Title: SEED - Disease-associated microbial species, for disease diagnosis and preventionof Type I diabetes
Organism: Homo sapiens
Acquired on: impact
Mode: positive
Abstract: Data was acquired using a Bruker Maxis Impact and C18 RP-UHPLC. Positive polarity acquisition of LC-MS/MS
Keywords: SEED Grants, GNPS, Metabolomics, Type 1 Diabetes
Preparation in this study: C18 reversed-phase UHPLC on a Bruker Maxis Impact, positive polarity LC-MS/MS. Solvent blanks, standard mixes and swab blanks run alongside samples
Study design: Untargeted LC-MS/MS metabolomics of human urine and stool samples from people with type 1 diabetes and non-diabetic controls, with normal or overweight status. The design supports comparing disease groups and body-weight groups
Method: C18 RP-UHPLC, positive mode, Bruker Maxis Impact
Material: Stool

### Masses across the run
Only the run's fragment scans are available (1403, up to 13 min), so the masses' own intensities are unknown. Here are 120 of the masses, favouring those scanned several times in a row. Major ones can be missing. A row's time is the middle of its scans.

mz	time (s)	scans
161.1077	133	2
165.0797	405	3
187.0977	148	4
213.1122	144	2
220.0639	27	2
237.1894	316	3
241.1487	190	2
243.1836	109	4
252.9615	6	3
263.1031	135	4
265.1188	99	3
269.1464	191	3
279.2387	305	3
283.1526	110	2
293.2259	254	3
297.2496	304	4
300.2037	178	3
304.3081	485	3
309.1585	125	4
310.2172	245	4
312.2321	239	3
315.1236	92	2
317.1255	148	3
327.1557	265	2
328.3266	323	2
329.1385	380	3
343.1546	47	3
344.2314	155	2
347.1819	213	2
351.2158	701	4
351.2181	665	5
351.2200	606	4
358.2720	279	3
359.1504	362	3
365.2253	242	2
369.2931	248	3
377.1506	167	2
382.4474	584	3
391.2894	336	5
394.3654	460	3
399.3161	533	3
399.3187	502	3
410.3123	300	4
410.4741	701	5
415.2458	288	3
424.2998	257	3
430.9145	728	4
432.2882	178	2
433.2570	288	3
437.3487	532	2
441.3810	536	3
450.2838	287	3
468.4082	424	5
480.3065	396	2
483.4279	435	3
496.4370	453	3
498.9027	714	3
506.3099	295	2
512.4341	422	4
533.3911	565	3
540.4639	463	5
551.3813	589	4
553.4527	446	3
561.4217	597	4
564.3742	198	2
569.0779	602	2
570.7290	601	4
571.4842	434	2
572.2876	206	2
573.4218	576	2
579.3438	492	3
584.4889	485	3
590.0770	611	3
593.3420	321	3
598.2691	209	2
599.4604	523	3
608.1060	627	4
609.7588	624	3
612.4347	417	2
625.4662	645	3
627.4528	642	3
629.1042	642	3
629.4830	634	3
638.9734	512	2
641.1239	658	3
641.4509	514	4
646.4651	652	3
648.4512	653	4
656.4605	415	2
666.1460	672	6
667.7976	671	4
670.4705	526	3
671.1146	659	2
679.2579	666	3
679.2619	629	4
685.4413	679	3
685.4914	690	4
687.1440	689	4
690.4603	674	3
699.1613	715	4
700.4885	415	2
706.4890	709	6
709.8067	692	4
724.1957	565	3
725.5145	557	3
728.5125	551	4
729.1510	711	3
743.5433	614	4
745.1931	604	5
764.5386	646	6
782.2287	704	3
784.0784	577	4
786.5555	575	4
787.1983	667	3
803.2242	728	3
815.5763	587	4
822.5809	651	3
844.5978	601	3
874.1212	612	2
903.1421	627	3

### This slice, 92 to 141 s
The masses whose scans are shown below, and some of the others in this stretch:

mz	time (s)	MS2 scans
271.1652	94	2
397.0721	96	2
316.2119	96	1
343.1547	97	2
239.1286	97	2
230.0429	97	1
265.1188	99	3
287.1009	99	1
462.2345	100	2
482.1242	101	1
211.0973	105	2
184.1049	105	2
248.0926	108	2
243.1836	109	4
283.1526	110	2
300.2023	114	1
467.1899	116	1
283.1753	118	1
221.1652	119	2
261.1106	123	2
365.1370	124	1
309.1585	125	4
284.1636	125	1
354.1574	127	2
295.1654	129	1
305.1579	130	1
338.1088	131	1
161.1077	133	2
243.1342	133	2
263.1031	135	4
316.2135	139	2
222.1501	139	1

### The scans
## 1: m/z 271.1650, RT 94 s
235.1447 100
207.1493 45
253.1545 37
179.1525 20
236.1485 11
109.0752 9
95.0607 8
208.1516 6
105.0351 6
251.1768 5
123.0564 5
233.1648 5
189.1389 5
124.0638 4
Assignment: Best ion formula, uncertain: C13H23N2O4+. A better scan would help confirm this.
Fragment ions:
  95.0607 C5H7N2+
  105.0351 C7H5O+
  109.0752 C6H9N2+
  123.0564 C6H7N2O+
  179.1525 C11H19N2+
  189.1389 C12H17N2+
  207.1493 C12H19N2O+
  235.1447 C13H19N2O2+
  253.1545 C13H21N2O3+

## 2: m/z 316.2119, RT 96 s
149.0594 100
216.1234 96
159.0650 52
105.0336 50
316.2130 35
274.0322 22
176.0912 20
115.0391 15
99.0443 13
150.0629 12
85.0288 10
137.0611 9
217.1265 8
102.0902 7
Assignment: Tentatively COC(=O)CCC(=O)OCCN1C(C)(C)CC(O)CC1(C)C or a related isomer (C16H29NO5, [M+H]+).
Fragment ions:
  85.0288 C4H5O2+
  99.0443 C5H7O2+
  102.0902 C5H12NO+
  105.0336 C7H5O+
  115.0391 C5H7O3+
  137.0611 C8H9O2+
  149.0594 C9H9O2+
  159.0650 C7H11O4+
  176.0912 C7H14NO4+
  216.1234 C10H18NO4+
  316.2130 C16H30NO5+ (precursor)
Chance of each structure for C16H29NO5 [M+H]+:
  COC(=O)CCC(=O)OCCN1C(C)(C)CC(O)CC1(C)C (0.41)
  C=C(CC(=O)OC)OOCCN1C(C)(C)CC(O)CC1(C)C (0.07)
  COC(=O)CCC(=O)OCCN1C(C)(C)CCC(O)C1(C)C (0.05)
  not listed (0.47)

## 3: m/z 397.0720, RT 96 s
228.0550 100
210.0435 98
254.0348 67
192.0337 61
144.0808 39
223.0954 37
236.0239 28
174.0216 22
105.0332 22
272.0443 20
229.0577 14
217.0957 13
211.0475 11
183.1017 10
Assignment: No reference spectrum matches. Ranked ion formulas (unconfirmed): C16H17N2O8S+, score 0.10.

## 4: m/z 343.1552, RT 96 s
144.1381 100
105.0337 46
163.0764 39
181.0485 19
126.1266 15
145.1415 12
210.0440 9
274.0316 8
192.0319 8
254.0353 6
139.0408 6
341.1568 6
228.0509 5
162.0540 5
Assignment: Best ion formula, uncertain: C20H23O5+. Much of the strong signal is not assigned to this ion.

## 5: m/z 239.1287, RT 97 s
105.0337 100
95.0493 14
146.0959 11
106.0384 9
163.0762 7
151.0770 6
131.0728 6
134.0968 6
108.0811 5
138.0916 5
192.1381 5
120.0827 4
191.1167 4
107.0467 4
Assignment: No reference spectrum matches. Ranked ion formulas (unconfirmed): C14H15N4+, score 0.37.

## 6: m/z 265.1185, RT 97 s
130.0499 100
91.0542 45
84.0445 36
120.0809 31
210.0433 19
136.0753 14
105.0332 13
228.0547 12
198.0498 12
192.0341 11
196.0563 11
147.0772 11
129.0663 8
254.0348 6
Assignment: Tentative: Phenylacetylglutamine (C13H16N2O4, [M+H]+), NC(=O)CCC(NC(=O)Cc1ccccc1)C(=O)O, or a close isomer.
Fragment ions:
  84.0445 C4H6NO+
  91.0542 C7H7+
  129.0663 C5H9N2O2+
  130.0499 C5H8NO3+
  136.0753 C8H10NO+
  147.0772 C5H11N2O3+

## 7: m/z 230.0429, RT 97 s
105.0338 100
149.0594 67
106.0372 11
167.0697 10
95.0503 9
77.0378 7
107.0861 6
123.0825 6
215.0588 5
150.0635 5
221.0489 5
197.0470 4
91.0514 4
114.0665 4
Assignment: Best ion formula, uncertain: C10H9NNaO4+. This ion alone may not settle the call.
Fragment ions:
  95.0503 C6H7O+
  105.0338 C7H5O+
  149.0594 C9H9O2+

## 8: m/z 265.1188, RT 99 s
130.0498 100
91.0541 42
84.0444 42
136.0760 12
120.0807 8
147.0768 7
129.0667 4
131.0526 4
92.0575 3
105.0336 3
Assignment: [M+H]+ of Phenylacetylglutamine (C13H16N2O4); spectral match. NC(=O)CCC(NC(=O)Cc1ccccc1)C(=O)O.
Fragment ions:
  84.0444 C4H6NO+
  91.0541 C7H7+ benzyl/tropylium
  129.0667 C5H9N2O2+
  130.0498 C5H8NO3+ from *C(CCC(N)=O)C(=O)O
  136.0760 C8H10NO+ from *NC(=O)Cc1ccccc1
  147.0768 C5H11N2O3+ from *NC(CCC(N)=O)C(=O)O

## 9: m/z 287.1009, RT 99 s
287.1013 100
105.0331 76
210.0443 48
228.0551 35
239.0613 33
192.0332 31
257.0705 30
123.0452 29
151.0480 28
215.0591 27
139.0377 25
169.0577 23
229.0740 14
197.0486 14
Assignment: Appears at about the same time as scan 8, and the two masses fit one molecule, C13H16N2O4, as [M+H]+ there and [M+Na]+ here. [M+Na]+ of C13H16N2O4, probably Phenylacetylglutamine, NC(=O)CCC(NC(=O)Cc1ccccc1)C(=O)O. Likely class: Carboxylic acids and derivatives. A better scan would help confirm this.
Fragment ions:
  123.0452 C7H7O2+
  151.0480 C5H8N2NaO2+
  169.0577 C5H10N2NaO3+
  287.1013 C13H16N2NaO4+ (precursor)
Chance of each structure for C13H16N2O4 [M+Na]+:
  Phenylacetylglutamine, NC(=O)CCC(NC(=O)Cc1ccccc1)C(=O)O (0.87)
  not listed (0.13)

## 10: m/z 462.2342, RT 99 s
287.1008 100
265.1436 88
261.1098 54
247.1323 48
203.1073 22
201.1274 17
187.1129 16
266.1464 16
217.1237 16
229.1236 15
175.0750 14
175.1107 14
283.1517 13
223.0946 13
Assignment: Best ion formula, uncertain: C21H36NO10+.
Fragment ions:
  175.0750 C11H11O2+
  175.1107 C12H15O+
  187.1129 C13H15O+
  201.1274 C14H17O+
  203.1073 C13H15O2+
  217.1237 C14H17O2+
  223.0946 C12H15O4+
  229.1236 C15H17O2+
  247.1323 C15H19O3+
  265.1436 C15H21O4+
  283.1517 C15H23O5+

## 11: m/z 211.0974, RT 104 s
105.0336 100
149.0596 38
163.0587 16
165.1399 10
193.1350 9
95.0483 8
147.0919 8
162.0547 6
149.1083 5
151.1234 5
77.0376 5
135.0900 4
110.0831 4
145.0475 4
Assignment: C11H15O4+; most likely C11H14O4 as [M+H]+. No structure assigned. A better scan would help confirm this.
Fragment ions:
  77.0376 C6H5+
  95.0483 C6H7O+
  105.0336 C7H5O+
  149.0596 C9H9O2+
Chance of each structure for C11H14O4 [M+H]+:
  2-(2-Hydroxyethoxy)ethyl benzoate, O=C(OCCOCCO)c1ccccc1 (0.16)
  2-(1-hydroxyethoxy)ethyl benzoate, CC(O)OCCOC(=O)c1ccccc1 (0.04)
  2,2-dimethoxyethyl benzoate, COC(COC(=O)c1ccccc1)OC (0.04)
  not listed (0.76)

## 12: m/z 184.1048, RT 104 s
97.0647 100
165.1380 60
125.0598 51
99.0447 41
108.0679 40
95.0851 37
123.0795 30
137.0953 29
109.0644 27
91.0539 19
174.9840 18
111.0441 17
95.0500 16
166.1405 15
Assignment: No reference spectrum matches. No formula scored well.

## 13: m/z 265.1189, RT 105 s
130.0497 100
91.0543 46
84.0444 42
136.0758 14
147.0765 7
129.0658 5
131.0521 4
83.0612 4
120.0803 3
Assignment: C13H16N2O4, seen as [M+H]+. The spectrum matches Phenylacetylglutamine, NC(=O)CCC(NC(=O)Cc1ccccc1)C(=O)O (MSI level 2).
Fragment ions:
  83.0612 C4H7N2+
  84.0444 C4H6NO+
  91.0543 C7H7+ benzyl/tropylium
  129.0658 C5H9N2O2+
  130.0497 C5H8NO3+ from *C(CCC(N)=O)C(=O)O
  136.0758 C8H10NO+ from *NC(=O)Cc1ccccc1
  147.0765 C5H11N2O3+ from *NC(CCC(N)=O)C(=O)O

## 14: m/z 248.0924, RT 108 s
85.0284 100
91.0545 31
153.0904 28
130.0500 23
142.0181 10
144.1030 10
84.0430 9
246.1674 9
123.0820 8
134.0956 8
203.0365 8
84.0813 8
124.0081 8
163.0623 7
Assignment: Best ion formula, uncertain: C13H14NO4+.
Fragment ions:
  84.0430 C4H6NO+
  84.0813 C5H10N+
  85.0284 C4H5O2+
  91.0545 C7H7+
  123.0820 C8H11O+
  130.0500 C5H8NO3+
  134.0956 C9H12N+
  203.0365 C11H7O4+

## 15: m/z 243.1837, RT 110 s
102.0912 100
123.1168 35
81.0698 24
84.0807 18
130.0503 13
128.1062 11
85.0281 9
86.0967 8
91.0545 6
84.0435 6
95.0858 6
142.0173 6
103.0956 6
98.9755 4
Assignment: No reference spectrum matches. No formula scored well. Low-mass fragments fit 86.0967 C5H12N+, 84.0807 C5H10N+. Possible markers: 84.0807 (lysine or pipecolate immonium).

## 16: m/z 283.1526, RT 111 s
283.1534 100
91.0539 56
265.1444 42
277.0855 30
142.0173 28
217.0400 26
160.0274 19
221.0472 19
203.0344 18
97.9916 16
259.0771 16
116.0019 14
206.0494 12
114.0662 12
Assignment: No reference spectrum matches. No formula scored well. Precursor loses H2O to 265.1444.

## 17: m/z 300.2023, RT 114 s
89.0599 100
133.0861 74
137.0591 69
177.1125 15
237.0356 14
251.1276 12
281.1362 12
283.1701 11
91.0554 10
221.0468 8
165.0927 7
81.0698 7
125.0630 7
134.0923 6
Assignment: [M+NH4]+ of C12H26O7, probably Hexaethylene glycol, OCCOCCOCCOCCOCCOCCO. Likely class: Organooxygen compounds. A better scan would help confirm this.
Fragment ions:
  81.0698 C6H9+
  89.0599 C4H9O2+ from *CCOCCO
  91.0554 C7H7+
  133.0861 C6H13O3+ from *CCOCCOCCO
  137.0591 C8H9O2+
  165.0927 C10H13O2+
Chance of each structure for C12H26O7 [M+NH4]+:
  Hexaethylene glycol, OCCOCCOCCOCCOCCOCCO (0.82)
  not listed (0.18)

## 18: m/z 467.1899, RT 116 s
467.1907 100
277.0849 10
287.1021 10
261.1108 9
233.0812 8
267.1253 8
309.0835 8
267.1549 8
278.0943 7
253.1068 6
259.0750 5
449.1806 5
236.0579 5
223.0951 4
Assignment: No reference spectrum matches. No formula scored well. Precursor loses H2O to 449.1806.

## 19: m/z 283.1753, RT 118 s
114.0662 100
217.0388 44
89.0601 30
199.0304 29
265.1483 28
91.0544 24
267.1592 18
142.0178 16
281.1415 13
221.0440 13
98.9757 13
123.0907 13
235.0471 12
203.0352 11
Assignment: Elutes with scan 17, and the two masses fit one molecule, C12H26O7, as [M+NH4]+ there and [M+H]+ here. So this ion is probably C12H27O7+.

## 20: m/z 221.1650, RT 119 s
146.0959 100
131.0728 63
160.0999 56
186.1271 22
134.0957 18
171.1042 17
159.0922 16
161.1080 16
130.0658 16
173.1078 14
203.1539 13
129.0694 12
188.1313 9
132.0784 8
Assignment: C13H21N2O+; most likely C13H20N2O as [M+H]+. No structure assigned.
Fragment ions:
  129.0694 C10H9+
  134.0957 C9H12N+
  146.0959 C10H12N+
  159.0922 C10H11N2+
  161.1080 C10H13N2+
  173.1078 C11H13N2+
  186.1271 C13H16N+
  203.1539 C13H19N2+

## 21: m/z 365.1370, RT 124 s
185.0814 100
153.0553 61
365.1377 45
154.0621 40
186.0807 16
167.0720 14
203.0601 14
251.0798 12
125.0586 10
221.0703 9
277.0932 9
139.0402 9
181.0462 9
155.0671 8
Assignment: Tentatively Di(propylene glycol) dibenzoate, CC(COCC(C)OC(=O)c1ccccc1)OC(=O)c1ccccc1 or a related isomer (C20H22O5, [M+Na]+). This ion alone may not settle the call.
Fragment ions:
  139.0402 C7H7O3+
  153.0553 C8H9O3+
  167.0720 C9H11O3+
  181.0462 C7H10NaO4+
  185.0814 C9H13O4+
  365.1377 C20H22NaO5+ (precursor)

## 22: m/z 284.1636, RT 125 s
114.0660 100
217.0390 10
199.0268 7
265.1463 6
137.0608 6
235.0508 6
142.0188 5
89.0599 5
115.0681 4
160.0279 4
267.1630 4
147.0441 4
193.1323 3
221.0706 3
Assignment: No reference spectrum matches. Ranked ion formulas (unconfirmed): C18H22NO2+, score 0.80. Top candidate: [M+H]+ of C18H21NO2.

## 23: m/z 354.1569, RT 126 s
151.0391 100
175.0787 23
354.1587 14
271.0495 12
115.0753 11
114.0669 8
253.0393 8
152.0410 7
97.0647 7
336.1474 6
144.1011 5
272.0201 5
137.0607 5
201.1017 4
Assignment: Best ion formula, uncertain: C14H28NO7S+. A better scan would help confirm this.
Fragment ions:
  97.0647 C6H9O+
  115.0753 C6H11O2+
  137.0607 C8H9O2+
  144.1011 C7H14NO2+
  151.0391 C8H7O3+
  175.0787 C8H15O2S+
  253.0393 C8H13O7S+
  336.1474 C14H26NO6S+
  354.1587 C14H28NO7S+ (precursor)

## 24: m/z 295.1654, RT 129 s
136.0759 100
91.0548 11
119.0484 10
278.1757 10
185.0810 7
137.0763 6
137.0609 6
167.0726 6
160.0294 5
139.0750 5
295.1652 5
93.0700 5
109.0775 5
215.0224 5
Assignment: Likely H-Tyr-Leu-OH, CC(C)CC(NC(=O)C(N)Cc1ccc(O)cc1)C(=O)O or a close isomer (C15H22N2O4, [M+H]+). Likely class: Carboxylic acids and derivatives.
Fragment ions:
  91.0548 C7H7+
  93.0700 C7H9+
  109.0775 C6H9N2+
  119.0484 C8H7O+
  136.0759 C8H10NO+
  137.0609 C8H9O2+
  139.0750 C8H11O2+
  185.0810 C9H13O4+
  295.1652 C15H23N2O4+ (precursor)
Chance of each structure for C15H22N2O4 [M+H]+:
  H-Tyr-Leu-OH, CC(C)CC(NC(=O)C(N)Cc1ccc(O)cc1)C(=O)O (0.06)
  H-Leu-Tyr-OH, CC(C)CC(N)C(=O)NC(Cc1ccc(O)cc1)C(=O)O (0.05)
  H-Tyr-Ile-OH, CCC(C)C(NC(=O)C(N)Cc1ccc(O)cc1)C(=O)O (0.05)
  not listed (0.84)

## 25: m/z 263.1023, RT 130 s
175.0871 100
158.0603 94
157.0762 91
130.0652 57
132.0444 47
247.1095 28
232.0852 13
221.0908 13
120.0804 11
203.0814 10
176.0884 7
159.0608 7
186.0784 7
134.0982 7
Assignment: C13H15N2O4+; most likely C13H14N2O4 as [M+H]+. No structure assigned. A better scan would help confirm this.
Fragment ions:
  120.0804 C8H10N+
  130.0652 C9H8N+
  132.0444 C8H6NO+
  134.0982 C9H12N+
  157.0762 C10H9N2+
  158.0603 C10H8NO+
  175.0871 C10H11N2O+
  203.0814 C11H11N2O2+
  221.0908 C11H13N2O3+

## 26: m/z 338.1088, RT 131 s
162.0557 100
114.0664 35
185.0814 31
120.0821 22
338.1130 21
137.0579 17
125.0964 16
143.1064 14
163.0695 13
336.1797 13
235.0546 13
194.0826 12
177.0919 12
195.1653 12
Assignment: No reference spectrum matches. No formula scored well.

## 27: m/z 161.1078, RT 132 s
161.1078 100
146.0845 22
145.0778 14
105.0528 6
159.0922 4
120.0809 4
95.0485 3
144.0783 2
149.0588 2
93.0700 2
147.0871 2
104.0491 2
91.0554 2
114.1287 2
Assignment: C10H13N2+; most likely C10H12N2 as [M+H]+. No structure assigned. A better scan would help confirm this.
Fragment ions:
  91.0554 C7H7+
  93.0700 C7H9+
  104.0491 C7H6N+
  120.0809 C8H10N+
  145.0778 C9H9N2+
  161.1078 C10H13N2+ (precursor)
Chance of each structure for C10H12N2 [M+H]+:
  2,5,6-Trimethylbenzimidazole, Cc1nc2cc(C)c(C)cc2[nH]1 (0.23)
  not listed (0.77)

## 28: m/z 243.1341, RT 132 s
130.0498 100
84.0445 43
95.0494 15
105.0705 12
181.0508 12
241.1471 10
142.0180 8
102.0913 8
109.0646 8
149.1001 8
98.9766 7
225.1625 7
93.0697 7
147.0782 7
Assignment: C11H19N2O4+; most likely C11H18N2O4 as [M+H]+. No structure assigned. Likely class: Carboxylic acids and derivatives.
Fragment ions:
  84.0445 C4H6NO+
  93.0697 C7H9+
  95.0494 C6H7O+
  102.0913 C5H12NO+
  105.0705 C8H9+
  109.0646 C7H9O+
  130.0498 C5H8NO3+
  147.0782 C5H11N2O3+

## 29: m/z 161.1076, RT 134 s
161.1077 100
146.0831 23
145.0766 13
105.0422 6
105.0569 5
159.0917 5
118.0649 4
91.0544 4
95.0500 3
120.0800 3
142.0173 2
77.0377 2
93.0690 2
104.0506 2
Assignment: C10H13N2+; most likely C10H12N2 as [M+H]+. No structure assigned.
Fragment ions:
  77.0377 C6H5+
  91.0544 C7H7+
  93.0690 C7H9+
  104.0506 C7H6N+
  118.0649 C8H8N+
  120.0800 C8H10N+
  145.0766 C9H9N2+
  161.1077 C10H13N2+ (precursor)
Chance of each structure for C10H12N2 [M+H]+:
  2,5,6-Trimethylbenzimidazole, Cc1nc2cc(C)c(C)cc2[nH]1 (0.25)
  not listed (0.75)

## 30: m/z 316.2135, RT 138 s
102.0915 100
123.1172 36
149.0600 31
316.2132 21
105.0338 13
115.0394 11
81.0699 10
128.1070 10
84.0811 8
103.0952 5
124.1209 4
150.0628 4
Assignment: C16H30NO5+; most likely C16H29NO5 as [M+H]+. No structure assigned. Likely class: Fatty Acyls.
Fragment ions:
  81.0699 C6H9+
  84.0811 C5H10N+
  102.0915 C5H12NO+
  105.0338 C7H5O+
  115.0394 C5H7O3+
  123.1172 C9H15+
  128.1070 C7H14NO+
  149.0600 C9H9O2+
  316.2132 C16H30NO5+ (precursor)
Chance of each structure for C16H29NO5 [M+H]+:
  COC(=O)CCC(=O)OCCN1C(C)(C)CC(O)CC1(C)C (0.21)
  COC(=O)CCC(=O)OC1CC(C)(C)N(CCO)C(C)(C)C1 (in silico) (0.06)
  not listed (0.73)

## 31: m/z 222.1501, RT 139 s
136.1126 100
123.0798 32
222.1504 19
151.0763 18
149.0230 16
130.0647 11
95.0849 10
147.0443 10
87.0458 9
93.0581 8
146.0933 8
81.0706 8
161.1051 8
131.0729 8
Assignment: Best ion formula, uncertain: C13H20NO2+.
Fragment ions:
  81.0706 C6H9+
  87.0458 C4H7O2+
  95.0849 C7H11+
  123.0798 C8H11O+
  136.1126 C9H14N+
  151.0763 C9H11O2+
  222.1504 C13H20NO2+ (precursor)

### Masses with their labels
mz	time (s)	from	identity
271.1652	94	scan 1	tentatively C13H23N2O4+
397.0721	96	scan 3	unknown
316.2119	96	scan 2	tentatively COC(=O)CCC(=O)OCCN1C(C)(C)CC(O)CC1(C)C or an isomer, C16H29NO5 [M+H]+, usually a lab contaminant
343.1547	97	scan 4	tentatively C20H23O5+ (the spectrum may be mixed)
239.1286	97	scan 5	unknown
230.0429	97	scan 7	tentatively C10H9NNaO4+
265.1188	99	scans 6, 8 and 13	putatively Phenylacetylglutamine, C13H16N2O4 [M+H]+
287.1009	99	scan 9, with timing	probably [M+Na]+ of the molecule that gives 265.1188 (putatively Phenylacetylglutamine)
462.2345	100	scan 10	tentatively C21H36NO10+
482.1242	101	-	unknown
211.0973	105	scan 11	probably C11H14O4 [M+H]+
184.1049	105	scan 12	unknown
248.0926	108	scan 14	tentatively C13H14NO4+
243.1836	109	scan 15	unknown
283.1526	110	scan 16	unknown
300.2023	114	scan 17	likely Hexaethylene glycol, C12H26O7 [M+NH4]+, usually a lab contaminant
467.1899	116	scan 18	unknown
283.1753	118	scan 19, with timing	probably [M+H]+ of the molecule that gives 300.2023 (likely Hexaethylene glycol), usually a lab contaminant
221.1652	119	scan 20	probably C13H20N2O [M+H]+
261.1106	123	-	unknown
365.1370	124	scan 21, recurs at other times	tentatively Di(propylene glycol) dibenzoate or an isomer, C20H22O5 [M+Na]+, usually a lab contaminant (perhaps background, or a peak's tail)
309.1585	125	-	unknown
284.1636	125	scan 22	unknown
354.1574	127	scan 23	tentatively C14H28NO7S+
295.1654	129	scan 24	likely H-Tyr-Leu-OH or an isomer, C15H22N2O4 [M+H]+
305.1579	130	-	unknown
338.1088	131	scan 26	unknown
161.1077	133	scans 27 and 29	probably C10H12N2 [M+H]+
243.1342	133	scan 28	probably C11H18N2O4 [M+H]+
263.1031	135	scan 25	probably C13H14N2O4 [M+H]+
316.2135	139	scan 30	probably C16H29NO5 [M+H]+
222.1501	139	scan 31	tentatively C13H20NO2+

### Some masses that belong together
- At 99 s, 2 masses probably come from one molecule, putatively Phenylacetylglutamine (C13H16N2O4): 265.1188 [M+H]+ and 287.1009 [M+Na]+.
- At 114 s, 2 masses probably come from one molecule, likely Hexaethylene glycol (C12H26O7), usually a lab contaminant: 300.2023 [M+NH4]+ and 283.1753 [M+H]+.